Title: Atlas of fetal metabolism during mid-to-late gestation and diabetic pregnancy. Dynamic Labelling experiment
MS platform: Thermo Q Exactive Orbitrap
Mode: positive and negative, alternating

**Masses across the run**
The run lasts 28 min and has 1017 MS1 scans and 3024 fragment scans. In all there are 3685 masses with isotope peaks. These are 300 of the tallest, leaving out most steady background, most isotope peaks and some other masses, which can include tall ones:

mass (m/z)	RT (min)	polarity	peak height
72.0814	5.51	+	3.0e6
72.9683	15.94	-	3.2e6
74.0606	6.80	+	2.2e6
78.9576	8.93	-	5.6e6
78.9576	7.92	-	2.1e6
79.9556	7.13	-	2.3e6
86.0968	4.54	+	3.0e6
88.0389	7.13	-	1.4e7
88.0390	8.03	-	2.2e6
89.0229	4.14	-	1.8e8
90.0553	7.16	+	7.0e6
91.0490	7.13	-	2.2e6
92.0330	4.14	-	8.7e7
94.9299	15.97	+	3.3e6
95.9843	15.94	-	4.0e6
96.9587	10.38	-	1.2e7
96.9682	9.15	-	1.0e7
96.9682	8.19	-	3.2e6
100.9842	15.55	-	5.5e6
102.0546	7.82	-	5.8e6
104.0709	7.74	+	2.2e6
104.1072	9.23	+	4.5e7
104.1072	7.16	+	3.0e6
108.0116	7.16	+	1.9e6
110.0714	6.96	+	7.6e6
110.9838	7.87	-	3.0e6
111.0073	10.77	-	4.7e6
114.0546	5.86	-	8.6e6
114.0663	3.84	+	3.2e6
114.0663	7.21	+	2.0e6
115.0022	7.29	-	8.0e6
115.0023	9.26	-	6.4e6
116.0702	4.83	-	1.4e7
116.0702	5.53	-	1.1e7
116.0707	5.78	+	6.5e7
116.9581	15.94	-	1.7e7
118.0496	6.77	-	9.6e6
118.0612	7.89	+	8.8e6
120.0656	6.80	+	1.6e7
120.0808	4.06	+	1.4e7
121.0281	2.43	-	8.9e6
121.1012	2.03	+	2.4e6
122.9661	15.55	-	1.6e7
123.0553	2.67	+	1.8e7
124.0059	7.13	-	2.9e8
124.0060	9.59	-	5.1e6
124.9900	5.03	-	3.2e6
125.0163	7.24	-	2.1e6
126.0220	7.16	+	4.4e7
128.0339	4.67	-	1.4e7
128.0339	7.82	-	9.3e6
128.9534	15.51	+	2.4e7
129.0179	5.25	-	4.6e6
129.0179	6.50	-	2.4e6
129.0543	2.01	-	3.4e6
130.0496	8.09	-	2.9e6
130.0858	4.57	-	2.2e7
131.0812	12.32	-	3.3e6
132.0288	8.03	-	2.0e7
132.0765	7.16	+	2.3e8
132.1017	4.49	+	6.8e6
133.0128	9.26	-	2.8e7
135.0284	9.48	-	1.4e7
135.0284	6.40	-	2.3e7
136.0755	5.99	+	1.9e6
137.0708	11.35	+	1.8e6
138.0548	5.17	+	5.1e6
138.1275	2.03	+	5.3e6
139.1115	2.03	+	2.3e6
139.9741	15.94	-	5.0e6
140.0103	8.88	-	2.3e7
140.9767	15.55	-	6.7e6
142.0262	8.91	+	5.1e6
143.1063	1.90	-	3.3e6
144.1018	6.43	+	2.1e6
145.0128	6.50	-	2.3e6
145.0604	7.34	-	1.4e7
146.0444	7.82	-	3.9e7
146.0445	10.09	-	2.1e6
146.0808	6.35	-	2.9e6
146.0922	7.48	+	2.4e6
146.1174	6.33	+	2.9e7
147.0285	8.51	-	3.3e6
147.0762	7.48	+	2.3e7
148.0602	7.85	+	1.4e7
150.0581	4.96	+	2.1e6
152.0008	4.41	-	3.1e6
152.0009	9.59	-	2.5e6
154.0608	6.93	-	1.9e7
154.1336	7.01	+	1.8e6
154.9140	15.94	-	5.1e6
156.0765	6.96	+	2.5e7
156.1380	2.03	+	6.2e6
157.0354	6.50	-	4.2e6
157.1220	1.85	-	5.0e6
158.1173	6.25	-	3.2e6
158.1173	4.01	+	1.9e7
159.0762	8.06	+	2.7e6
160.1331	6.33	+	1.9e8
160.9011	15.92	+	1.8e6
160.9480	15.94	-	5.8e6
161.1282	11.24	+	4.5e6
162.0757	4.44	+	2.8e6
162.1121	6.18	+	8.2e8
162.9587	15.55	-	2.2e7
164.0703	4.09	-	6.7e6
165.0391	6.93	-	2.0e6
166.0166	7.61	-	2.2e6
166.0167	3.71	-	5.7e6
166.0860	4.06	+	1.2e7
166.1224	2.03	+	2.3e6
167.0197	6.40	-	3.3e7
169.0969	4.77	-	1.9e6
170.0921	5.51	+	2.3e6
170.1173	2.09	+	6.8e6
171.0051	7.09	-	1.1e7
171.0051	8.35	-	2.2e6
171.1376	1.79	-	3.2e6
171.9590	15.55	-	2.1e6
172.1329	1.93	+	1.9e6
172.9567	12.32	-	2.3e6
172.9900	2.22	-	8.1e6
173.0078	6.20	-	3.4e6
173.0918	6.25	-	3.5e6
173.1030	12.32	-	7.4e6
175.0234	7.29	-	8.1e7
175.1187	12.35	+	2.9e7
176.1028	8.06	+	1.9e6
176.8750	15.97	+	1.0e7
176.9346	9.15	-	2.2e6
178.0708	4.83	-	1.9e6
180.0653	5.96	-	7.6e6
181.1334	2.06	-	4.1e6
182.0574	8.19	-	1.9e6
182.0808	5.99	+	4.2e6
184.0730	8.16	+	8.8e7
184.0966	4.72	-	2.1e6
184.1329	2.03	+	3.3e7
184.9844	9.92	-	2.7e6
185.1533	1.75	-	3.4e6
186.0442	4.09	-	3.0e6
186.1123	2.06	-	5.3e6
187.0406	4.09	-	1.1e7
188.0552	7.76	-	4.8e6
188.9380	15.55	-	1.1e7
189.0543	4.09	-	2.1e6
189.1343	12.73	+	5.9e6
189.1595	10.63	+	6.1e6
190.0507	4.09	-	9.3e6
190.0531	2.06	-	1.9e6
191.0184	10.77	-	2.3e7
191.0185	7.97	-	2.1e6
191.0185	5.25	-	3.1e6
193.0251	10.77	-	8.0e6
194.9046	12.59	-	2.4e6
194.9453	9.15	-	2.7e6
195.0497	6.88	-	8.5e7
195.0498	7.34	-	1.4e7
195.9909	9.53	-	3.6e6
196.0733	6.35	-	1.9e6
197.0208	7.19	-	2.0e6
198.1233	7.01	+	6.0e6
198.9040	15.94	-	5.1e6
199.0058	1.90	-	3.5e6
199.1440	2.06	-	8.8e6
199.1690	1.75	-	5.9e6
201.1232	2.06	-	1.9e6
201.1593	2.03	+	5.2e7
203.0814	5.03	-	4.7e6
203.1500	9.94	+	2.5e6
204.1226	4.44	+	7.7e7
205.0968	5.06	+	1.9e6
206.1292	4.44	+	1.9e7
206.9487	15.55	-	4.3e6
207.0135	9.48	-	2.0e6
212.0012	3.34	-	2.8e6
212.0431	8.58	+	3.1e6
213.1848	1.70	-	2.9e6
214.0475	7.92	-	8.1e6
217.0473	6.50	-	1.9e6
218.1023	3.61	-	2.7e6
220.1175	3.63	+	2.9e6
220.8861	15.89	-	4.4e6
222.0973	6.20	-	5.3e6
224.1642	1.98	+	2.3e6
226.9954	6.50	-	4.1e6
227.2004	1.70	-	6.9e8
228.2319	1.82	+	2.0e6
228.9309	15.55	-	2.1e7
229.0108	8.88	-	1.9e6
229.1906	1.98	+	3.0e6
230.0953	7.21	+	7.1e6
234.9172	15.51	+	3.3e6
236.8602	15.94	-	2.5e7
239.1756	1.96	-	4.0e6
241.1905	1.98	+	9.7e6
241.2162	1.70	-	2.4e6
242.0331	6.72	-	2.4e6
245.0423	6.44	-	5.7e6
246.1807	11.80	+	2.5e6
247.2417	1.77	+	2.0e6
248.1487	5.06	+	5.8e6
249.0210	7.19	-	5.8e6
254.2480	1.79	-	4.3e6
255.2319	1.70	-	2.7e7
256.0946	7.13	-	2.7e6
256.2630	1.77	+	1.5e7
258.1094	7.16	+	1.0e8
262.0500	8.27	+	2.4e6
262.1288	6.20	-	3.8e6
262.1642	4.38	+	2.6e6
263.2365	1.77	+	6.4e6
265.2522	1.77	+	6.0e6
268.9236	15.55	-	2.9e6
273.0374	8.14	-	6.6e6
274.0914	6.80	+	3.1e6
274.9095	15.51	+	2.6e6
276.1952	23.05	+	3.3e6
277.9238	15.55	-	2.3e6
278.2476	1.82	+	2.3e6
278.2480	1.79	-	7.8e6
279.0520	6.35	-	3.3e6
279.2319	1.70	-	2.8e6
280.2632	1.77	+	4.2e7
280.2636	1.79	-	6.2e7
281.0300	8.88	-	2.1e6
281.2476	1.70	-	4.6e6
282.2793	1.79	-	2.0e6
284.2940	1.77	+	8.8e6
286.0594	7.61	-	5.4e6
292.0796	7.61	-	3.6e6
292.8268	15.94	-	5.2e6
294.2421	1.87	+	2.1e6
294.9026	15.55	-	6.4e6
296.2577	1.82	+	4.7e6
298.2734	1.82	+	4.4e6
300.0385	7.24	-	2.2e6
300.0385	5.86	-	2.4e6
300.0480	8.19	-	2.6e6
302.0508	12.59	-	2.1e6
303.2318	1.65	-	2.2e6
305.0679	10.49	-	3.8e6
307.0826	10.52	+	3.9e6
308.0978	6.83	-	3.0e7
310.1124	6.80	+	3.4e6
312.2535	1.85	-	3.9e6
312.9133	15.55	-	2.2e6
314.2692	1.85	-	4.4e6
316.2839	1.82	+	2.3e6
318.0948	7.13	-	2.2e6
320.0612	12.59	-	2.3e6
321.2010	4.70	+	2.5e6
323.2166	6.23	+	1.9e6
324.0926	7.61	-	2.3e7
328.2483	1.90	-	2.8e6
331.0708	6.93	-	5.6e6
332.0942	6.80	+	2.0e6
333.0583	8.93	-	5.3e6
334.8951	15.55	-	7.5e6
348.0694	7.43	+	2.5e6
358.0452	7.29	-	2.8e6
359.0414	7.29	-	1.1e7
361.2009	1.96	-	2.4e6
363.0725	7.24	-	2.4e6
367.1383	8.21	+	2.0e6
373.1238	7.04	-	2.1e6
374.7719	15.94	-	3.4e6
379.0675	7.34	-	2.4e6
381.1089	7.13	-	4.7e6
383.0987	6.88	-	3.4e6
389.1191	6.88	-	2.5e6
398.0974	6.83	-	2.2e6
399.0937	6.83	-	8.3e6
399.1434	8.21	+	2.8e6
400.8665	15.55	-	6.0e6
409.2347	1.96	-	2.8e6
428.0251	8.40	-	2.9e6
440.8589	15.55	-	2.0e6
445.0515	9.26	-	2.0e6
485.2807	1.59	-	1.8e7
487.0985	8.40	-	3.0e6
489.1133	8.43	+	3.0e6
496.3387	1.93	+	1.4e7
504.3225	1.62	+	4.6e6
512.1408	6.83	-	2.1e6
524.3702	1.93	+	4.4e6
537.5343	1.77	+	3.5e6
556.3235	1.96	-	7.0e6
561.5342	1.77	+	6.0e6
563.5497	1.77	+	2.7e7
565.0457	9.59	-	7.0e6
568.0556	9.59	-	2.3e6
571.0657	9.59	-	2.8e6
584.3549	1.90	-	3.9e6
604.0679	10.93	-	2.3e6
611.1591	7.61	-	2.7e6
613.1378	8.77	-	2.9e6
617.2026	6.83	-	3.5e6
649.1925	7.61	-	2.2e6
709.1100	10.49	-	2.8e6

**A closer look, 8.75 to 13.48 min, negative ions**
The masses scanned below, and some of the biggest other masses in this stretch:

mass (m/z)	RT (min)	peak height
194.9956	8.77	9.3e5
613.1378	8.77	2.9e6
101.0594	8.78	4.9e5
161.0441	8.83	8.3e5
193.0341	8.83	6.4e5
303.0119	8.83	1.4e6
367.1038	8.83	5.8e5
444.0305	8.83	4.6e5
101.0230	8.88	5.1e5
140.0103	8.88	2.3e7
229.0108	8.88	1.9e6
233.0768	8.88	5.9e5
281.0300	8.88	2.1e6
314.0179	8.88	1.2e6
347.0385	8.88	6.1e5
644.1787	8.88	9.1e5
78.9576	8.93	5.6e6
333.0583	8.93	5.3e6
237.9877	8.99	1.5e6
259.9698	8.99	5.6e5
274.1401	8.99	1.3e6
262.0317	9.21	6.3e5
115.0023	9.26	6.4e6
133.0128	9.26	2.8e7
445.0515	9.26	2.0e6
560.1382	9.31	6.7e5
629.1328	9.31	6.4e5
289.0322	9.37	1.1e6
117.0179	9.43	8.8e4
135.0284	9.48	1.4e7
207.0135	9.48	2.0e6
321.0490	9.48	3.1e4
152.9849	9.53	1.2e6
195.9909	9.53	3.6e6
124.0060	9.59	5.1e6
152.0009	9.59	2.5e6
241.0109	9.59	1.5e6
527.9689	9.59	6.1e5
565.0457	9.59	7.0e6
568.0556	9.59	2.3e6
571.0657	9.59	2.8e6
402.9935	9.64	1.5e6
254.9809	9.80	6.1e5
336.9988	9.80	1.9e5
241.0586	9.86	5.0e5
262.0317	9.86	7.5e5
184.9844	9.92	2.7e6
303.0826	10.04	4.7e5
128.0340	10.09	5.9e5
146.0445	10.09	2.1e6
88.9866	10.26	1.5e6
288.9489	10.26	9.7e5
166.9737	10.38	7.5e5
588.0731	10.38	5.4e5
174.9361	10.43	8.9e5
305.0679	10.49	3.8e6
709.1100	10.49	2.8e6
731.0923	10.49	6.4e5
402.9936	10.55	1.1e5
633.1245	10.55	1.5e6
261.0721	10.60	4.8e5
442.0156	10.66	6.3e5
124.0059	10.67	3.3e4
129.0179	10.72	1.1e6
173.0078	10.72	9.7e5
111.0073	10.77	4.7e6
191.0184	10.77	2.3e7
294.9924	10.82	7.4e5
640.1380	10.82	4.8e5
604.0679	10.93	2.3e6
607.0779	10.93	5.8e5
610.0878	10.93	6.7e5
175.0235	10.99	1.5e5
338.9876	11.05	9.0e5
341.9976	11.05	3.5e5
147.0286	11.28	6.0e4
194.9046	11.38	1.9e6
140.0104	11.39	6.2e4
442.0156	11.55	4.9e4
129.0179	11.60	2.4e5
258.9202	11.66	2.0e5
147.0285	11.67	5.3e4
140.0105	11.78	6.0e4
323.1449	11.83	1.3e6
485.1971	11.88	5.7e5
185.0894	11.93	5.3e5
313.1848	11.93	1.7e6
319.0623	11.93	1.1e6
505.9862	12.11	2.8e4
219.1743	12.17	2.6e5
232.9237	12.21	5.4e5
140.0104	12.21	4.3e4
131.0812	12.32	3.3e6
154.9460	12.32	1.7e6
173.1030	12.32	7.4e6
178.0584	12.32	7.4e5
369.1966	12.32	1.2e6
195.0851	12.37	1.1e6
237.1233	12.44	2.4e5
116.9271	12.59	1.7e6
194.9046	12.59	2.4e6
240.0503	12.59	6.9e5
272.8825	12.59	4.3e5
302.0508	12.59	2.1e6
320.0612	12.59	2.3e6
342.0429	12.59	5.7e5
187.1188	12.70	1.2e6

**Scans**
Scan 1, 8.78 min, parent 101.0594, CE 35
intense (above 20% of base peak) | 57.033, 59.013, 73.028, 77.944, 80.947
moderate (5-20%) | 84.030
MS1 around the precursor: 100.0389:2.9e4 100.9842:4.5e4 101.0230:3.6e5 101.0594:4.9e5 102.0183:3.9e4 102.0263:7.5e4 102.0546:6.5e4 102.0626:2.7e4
Precursor loses C2H4 to 73.028, C3H6 to 59.013.

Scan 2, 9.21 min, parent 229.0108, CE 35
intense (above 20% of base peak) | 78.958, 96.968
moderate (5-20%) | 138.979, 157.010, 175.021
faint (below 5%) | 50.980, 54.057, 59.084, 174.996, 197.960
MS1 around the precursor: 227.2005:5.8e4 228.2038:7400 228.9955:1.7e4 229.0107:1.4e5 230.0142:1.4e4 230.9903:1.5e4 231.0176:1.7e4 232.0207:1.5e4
Composition C5H10O8P-; not identified further. Another ion of the same compound would help confirm this.

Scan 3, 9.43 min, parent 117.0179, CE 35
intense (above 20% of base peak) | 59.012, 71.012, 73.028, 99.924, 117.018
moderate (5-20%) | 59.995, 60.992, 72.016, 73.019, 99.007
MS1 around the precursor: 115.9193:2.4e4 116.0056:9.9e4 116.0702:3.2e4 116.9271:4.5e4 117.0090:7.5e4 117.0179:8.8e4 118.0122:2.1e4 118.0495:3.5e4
Precursor loses CO2 to 73.028. The spectrum may be mixed.

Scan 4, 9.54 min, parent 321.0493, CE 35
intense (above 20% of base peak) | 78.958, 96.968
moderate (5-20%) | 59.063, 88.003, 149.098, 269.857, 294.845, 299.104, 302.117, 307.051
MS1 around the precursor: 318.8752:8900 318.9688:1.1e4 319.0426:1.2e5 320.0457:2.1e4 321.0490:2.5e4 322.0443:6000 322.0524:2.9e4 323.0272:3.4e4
Tentative composition C8H16O11P-. What was isolated is the M+2 isotope of that ion.

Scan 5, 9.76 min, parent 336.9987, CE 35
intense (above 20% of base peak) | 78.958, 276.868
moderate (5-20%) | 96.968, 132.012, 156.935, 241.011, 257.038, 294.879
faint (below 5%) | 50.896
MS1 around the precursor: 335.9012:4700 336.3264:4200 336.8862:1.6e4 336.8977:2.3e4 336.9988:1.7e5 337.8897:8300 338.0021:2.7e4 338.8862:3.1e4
Likely inorganic or metal-containing ion. Estimated probability 0.80.

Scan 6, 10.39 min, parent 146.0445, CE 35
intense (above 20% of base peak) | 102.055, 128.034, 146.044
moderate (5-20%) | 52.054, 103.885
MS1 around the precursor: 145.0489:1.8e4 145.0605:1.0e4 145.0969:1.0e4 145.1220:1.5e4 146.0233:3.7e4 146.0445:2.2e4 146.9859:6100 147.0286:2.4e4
Composition C5H8NO4-; not identified further. A better scan would help confirm this. The spectrum may be mixed.

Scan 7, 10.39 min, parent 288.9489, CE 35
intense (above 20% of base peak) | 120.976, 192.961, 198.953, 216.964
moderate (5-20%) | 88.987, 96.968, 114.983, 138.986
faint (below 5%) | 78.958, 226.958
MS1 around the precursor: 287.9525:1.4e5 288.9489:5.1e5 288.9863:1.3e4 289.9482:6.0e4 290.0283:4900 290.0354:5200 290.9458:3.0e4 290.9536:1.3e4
Likely inorganic or metal-containing ion. Estimated probability 0.80.

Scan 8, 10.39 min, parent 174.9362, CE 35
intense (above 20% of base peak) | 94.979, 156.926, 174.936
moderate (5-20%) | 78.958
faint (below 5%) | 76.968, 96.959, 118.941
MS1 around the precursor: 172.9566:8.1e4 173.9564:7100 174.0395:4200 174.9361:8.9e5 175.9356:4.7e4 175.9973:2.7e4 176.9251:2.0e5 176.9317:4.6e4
Likely inorganic or metal-containing ion. Estimated probability 0.80.

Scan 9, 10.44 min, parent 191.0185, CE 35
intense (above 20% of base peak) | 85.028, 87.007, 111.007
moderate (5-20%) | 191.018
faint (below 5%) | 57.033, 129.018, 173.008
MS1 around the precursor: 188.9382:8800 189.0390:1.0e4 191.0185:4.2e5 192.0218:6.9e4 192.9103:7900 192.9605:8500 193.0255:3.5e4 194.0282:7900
Tentative composition C6H7O7-. Another ion of the same compound would help confirm this.

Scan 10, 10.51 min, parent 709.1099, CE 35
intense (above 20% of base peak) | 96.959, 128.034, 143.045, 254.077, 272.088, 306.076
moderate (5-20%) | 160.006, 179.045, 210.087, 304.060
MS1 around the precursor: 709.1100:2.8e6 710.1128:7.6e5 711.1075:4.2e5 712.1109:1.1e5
Unknown.

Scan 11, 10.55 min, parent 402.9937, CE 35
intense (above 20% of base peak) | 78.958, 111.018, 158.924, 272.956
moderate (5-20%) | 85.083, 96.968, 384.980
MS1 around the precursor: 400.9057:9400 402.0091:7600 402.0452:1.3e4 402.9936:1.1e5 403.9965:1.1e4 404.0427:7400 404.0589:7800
Composition C9H13N2O12P2-; not identified further.

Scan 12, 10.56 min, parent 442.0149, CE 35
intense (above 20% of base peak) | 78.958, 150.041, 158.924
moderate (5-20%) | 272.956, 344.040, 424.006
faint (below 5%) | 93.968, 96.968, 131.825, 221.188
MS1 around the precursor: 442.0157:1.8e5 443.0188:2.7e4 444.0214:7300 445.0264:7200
[M-H]- of C10H15N5O11P2, probably Guanosine diphosphate, Nc1nc(=O)c2ncn(C3OC(COP(=O)(O)OP(=O)(O)O)C(O)C3O)c2[nH]1.

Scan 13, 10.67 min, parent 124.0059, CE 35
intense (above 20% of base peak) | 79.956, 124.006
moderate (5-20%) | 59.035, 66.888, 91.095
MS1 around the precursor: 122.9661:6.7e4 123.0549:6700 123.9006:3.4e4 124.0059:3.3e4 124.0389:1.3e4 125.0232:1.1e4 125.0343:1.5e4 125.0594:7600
Likely inorganic or metal-containing ion. Estimated probability 0.65. The spectrum may be mixed.

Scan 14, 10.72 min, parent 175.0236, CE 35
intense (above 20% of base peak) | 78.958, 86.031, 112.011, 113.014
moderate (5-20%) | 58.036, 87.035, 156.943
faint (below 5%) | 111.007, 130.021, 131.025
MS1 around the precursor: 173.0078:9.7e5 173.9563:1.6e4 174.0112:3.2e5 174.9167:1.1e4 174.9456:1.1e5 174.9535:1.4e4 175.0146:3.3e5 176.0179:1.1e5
Tentative composition C6H7O6-. Another ion of the same compound would help confirm this. Some main peaks are unassigned, so the spectrum may be mixed. The spectrum may be mixed.

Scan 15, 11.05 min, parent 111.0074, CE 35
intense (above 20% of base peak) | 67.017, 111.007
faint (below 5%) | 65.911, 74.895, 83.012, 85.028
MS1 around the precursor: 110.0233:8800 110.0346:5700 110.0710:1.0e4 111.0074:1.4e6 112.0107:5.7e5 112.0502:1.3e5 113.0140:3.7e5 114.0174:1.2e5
Precursor loses CO to 83.012, CO2 to 67.017.

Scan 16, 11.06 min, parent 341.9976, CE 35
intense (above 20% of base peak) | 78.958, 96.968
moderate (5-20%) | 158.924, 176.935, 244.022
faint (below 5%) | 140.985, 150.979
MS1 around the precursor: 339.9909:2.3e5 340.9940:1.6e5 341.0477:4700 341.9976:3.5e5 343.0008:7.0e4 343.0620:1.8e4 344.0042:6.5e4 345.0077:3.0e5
Likely inorganic or metal-containing ion. Estimated probability 0.80.

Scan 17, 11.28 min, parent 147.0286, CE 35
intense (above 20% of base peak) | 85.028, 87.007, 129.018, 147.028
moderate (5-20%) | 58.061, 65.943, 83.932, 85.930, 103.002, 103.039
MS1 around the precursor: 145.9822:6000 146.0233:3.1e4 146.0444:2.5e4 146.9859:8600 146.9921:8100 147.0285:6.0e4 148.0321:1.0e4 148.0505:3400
Precursor loses H2O to 129.018, CO2 to 103.039, C2H4O2 to 87.007.

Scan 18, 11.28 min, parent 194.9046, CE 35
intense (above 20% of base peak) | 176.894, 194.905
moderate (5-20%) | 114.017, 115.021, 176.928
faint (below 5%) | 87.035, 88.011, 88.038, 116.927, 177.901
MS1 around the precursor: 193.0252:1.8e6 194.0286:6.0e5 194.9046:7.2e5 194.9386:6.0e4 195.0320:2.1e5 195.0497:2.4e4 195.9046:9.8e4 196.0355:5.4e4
Likely inorganic or metal-containing ion. Estimated probability 0.80.

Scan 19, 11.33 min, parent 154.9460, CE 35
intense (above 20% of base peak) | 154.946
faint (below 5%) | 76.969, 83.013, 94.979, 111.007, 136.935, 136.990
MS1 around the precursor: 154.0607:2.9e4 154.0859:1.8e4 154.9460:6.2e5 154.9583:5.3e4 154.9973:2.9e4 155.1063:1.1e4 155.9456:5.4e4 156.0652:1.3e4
Likely inorganic or metal-containing ion. A better scan would help confirm this. Estimated probability 0.74.

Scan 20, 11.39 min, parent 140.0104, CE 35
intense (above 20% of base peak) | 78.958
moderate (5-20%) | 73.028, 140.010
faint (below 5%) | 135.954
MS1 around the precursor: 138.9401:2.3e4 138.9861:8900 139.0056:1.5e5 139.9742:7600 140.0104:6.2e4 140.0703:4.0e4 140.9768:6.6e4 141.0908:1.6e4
Tentative composition C2H7NO4P-. A better scan would help confirm this.

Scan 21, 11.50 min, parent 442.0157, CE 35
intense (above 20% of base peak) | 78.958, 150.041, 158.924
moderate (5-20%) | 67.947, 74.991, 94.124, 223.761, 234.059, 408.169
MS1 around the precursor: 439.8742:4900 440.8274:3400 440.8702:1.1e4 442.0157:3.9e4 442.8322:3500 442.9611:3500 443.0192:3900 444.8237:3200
[M-H]- of C10H15N5O11P2, probably Guanosine diphosphate, Nc1nc(=O)c2ncn(C3OC(COP(=O)(O)OP(=O)(O)O)C(O)C3O)c2[nH]1.

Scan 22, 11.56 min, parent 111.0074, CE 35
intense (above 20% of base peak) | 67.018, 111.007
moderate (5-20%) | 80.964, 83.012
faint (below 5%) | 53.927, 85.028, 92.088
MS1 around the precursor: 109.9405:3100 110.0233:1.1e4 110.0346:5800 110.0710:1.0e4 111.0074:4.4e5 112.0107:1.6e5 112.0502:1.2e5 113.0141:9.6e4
Precursor loses CO to 83.012, CO2 to 67.018.

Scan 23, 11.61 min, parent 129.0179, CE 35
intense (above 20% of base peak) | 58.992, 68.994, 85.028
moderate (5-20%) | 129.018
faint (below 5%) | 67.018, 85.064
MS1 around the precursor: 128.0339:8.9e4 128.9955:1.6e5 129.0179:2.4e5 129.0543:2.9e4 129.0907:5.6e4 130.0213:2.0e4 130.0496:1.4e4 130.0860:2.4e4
Tentative composition C5H5O4-. The spectrum may be mixed.

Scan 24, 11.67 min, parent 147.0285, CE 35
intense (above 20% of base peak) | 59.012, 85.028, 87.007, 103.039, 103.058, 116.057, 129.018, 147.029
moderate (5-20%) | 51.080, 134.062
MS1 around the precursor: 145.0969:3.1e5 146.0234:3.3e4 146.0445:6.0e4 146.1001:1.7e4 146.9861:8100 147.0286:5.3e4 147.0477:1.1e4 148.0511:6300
Composition C5H7O5-; not identified further.

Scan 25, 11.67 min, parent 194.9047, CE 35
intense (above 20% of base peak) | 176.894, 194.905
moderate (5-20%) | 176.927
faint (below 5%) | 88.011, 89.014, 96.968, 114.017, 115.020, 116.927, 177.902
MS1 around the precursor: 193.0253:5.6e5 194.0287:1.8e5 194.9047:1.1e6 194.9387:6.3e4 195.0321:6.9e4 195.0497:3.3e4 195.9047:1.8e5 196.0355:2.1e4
Likely inorganic or metal-containing ion. Estimated probability 0.80.

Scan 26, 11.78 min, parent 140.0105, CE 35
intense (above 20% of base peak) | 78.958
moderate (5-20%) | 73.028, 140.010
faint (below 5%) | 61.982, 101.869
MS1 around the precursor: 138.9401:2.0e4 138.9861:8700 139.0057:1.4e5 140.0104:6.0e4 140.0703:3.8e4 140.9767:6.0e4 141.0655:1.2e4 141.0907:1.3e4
Likely inorganic or metal-containing ion. Estimated probability 0.65.

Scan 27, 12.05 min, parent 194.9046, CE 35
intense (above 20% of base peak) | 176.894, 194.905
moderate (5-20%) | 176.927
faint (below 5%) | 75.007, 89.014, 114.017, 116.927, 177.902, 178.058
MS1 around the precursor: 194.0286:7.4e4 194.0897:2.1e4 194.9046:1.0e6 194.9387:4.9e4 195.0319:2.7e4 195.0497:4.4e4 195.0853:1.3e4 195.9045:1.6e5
Likely inorganic or metal-containing ion. Estimated probability 0.80.

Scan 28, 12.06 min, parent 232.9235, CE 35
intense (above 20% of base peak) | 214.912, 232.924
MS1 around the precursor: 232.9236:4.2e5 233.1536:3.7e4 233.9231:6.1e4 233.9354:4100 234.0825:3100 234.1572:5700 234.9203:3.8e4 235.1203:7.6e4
Likely inorganic or metal-containing ion. A better scan would help confirm this. Estimated probability 0.78.

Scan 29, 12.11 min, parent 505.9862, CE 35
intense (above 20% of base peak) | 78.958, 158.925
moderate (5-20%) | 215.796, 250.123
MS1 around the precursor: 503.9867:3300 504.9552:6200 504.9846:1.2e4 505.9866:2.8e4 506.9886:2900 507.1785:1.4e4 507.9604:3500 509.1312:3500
Ion C10H15N5O13P3-, likely [M-H]- of C10H16N5O13P3; structure open. Some main peaks are unassigned, so the spectrum may be mixed.

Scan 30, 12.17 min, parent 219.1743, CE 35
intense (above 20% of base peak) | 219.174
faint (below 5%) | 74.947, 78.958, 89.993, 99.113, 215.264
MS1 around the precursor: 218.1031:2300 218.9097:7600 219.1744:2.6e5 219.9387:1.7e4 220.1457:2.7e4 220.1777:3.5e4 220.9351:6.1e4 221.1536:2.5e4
Tentative composition C15H23O-.

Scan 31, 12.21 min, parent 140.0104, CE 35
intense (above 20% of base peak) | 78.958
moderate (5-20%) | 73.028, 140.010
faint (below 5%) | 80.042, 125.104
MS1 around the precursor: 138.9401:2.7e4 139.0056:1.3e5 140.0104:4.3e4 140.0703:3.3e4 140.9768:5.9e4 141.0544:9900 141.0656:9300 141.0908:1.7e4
Composition C2H7NO4P-; not identified further. A better scan would help confirm this. The spectrum may be mixed.

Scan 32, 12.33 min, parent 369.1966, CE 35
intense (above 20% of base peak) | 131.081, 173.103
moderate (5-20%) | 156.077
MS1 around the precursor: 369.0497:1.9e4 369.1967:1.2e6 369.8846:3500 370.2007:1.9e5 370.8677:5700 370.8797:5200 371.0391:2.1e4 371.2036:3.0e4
No confident match or formula.

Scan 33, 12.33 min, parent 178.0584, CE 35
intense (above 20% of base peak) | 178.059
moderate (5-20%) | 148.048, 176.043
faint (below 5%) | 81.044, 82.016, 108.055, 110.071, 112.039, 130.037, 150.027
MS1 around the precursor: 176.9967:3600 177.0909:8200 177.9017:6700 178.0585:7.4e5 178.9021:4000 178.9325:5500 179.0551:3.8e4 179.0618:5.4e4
Precursor loses C2H4 to 150.027, CH2O to 148.048.

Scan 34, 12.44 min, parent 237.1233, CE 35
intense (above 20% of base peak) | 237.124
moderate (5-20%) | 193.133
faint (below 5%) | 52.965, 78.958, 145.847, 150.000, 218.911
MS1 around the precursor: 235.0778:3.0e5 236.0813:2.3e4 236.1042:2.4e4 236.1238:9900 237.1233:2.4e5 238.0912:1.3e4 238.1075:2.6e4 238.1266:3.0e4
Tentative composition C12H17N2O3-. A better scan would help confirm this.

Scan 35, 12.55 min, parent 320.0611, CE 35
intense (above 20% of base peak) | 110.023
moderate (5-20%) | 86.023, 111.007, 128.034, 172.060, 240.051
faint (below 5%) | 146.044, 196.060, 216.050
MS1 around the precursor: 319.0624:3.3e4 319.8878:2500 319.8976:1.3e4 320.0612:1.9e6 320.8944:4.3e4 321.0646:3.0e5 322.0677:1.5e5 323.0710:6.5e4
Tentative composition C11H14NO10-. Another ion of the same compound would help confirm this.

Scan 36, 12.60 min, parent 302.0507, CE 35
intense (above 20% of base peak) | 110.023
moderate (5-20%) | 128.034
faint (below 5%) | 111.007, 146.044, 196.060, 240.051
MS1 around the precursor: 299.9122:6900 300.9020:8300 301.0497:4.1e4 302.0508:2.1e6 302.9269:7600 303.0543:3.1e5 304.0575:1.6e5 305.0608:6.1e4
Composition C11H12NO9-; not identified further. Another ion of the same compound would help confirm this.

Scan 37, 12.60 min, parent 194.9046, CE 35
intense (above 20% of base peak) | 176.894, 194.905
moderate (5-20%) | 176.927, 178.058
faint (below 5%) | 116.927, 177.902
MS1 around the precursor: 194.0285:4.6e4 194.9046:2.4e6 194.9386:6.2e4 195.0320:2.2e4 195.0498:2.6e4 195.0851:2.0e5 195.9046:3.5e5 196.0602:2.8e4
Likely inorganic or metal-containing ion. Estimated probability 0.80.

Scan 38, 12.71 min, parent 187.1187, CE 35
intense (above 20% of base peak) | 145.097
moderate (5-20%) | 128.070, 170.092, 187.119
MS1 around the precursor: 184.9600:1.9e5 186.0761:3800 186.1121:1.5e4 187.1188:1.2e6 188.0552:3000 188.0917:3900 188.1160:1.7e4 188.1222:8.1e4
Ion C7H15N4O2-, likely [M-H]- of C7H16N4O2; structure open.

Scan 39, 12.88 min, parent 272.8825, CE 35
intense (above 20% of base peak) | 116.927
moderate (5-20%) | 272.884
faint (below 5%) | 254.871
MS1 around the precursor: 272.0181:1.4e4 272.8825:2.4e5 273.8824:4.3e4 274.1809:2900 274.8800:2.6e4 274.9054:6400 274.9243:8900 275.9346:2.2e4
Likely inorganic or metal-containing ion. A better scan would help confirm this. Estimated probability 0.78.

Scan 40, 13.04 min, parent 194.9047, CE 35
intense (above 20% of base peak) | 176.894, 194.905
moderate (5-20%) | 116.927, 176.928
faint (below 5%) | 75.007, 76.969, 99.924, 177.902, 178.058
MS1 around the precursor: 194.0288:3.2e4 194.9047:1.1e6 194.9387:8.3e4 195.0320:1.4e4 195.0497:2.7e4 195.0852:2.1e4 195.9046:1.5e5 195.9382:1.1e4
Likely inorganic or metal-containing ion. Estimated probability 0.80.

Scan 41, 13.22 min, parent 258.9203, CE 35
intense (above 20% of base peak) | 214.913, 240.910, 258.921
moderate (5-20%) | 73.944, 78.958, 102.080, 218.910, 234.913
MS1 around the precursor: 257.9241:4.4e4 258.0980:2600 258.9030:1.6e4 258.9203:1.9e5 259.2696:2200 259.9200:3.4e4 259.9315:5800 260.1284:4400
Likely inorganic or metal-containing ion. Estimated probability 0.80.

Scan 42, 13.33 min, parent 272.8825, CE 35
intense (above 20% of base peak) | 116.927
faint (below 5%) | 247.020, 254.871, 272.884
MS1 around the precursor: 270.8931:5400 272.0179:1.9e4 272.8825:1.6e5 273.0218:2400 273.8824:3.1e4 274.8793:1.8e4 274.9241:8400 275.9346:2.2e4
Likely inorganic or metal-containing ion. Estimated probability 0.65.

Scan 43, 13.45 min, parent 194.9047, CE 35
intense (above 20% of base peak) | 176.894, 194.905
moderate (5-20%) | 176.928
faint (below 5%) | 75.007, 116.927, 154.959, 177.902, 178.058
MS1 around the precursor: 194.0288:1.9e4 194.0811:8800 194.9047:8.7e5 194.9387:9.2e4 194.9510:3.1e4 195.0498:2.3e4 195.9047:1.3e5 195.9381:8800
Likely inorganic or metal-containing ion. Estimated probability 0.80.

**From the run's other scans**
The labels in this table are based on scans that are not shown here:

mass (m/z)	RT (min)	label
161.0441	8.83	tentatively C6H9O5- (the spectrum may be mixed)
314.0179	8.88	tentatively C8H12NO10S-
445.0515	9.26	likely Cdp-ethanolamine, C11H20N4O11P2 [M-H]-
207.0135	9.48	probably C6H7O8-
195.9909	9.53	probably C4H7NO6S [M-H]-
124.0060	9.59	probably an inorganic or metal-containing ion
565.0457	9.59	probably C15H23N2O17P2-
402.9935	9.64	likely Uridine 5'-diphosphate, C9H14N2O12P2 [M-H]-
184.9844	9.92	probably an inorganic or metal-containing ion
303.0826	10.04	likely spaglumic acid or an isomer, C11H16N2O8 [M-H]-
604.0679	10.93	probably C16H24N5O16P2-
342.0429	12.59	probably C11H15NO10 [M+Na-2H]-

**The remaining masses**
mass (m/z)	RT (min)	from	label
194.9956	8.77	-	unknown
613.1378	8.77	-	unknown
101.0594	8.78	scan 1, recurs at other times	unknown (perhaps background, or a peak's tail)
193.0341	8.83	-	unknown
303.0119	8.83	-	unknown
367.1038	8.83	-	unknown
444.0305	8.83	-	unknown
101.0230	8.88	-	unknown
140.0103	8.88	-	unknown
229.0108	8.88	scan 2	probably C5H10O8P-
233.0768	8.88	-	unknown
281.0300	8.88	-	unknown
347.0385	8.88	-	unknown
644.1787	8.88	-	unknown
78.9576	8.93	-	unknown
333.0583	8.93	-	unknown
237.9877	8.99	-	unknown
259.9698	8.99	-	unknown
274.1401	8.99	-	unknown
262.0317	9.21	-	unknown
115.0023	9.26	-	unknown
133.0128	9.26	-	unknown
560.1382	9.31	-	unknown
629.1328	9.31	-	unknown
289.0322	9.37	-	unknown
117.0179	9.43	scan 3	unknown
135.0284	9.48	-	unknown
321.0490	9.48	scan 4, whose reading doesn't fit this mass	unknown
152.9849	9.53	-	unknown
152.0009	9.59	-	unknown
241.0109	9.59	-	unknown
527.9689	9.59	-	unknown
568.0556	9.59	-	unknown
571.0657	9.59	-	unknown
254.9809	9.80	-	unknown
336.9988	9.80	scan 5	probably an inorganic or metal-containing ion
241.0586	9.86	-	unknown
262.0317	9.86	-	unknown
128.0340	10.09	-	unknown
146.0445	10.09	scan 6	probably C5H8NO4- (the spectrum may be mixed)
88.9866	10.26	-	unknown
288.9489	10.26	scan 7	probably an inorganic or metal-containing ion
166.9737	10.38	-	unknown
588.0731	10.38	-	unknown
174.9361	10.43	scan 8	probably an inorganic or metal-containing ion
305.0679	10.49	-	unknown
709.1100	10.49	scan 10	unknown
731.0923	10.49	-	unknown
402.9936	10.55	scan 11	probably C9H13N2O12P2-
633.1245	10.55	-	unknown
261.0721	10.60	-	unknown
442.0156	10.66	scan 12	likely Guanosine diphosphate, C10H15N5O11P2 [M-H]-
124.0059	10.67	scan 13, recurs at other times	probably an inorganic or metal-containing ion (perhaps background, or a peak's tail)
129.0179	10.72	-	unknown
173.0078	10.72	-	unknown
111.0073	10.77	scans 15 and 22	unknown
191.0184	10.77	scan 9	tentatively C6H7O7-
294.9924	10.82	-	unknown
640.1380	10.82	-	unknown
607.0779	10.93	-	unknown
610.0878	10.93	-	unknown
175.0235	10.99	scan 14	tentatively C6H7O6- (the spectrum may be mixed)
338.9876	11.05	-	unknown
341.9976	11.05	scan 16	probably an inorganic or metal-containing ion
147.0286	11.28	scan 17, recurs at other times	unknown (perhaps background, or a peak's tail)
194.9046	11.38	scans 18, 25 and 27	probably an inorganic or metal-containing ion
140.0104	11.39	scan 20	tentatively C2H7NO4P-
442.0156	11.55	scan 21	likely Guanosine diphosphate, C10H15N5O11P2 [M-H]-
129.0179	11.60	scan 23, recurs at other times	tentatively C5H5O4- (the spectrum may be mixed) (perhaps background, or a peak's tail)
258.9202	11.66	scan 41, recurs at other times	probably an inorganic or metal-containing ion (perhaps background, or a peak's tail)
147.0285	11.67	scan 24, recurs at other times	probably C5H7O5- (perhaps background, or a peak's tail)
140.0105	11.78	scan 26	probably an inorganic or metal-containing ion
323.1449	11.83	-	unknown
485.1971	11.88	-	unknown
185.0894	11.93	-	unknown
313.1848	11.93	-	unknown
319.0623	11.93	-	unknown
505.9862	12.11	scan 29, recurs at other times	probably C10H16N5O13P3 [M-H]- (the spectrum may be mixed) (perhaps background, or a peak's tail)
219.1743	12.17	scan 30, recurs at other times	tentatively C15H23O- (perhaps background, or a peak's tail)
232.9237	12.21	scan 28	probably an inorganic or metal-containing ion
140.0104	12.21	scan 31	probably C2H7NO4P- (the spectrum may be mixed)
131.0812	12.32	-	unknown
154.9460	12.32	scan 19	probably an inorganic or metal-containing ion
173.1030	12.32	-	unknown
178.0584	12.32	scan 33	unknown
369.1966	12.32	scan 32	unknown
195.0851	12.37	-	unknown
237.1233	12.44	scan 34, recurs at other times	tentatively C12H17N2O3- (perhaps background, or a peak's tail)
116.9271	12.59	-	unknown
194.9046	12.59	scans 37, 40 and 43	probably an inorganic or metal-containing ion
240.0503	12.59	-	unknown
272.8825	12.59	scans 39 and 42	probably an inorganic or metal-containing ion
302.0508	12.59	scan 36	probably C11H12NO9-
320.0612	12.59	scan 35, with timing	probably [M-H]- of the molecule that gives 342.0429 (C11H15NO10)
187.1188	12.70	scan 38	probably C7H16N4O2 [M-H]-

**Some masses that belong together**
- At 12.59 min, 2 masses probably come from one molecule, C11H15NO10: 342.0429 [M+Na-2H]- and 320.0612 [M-H]-.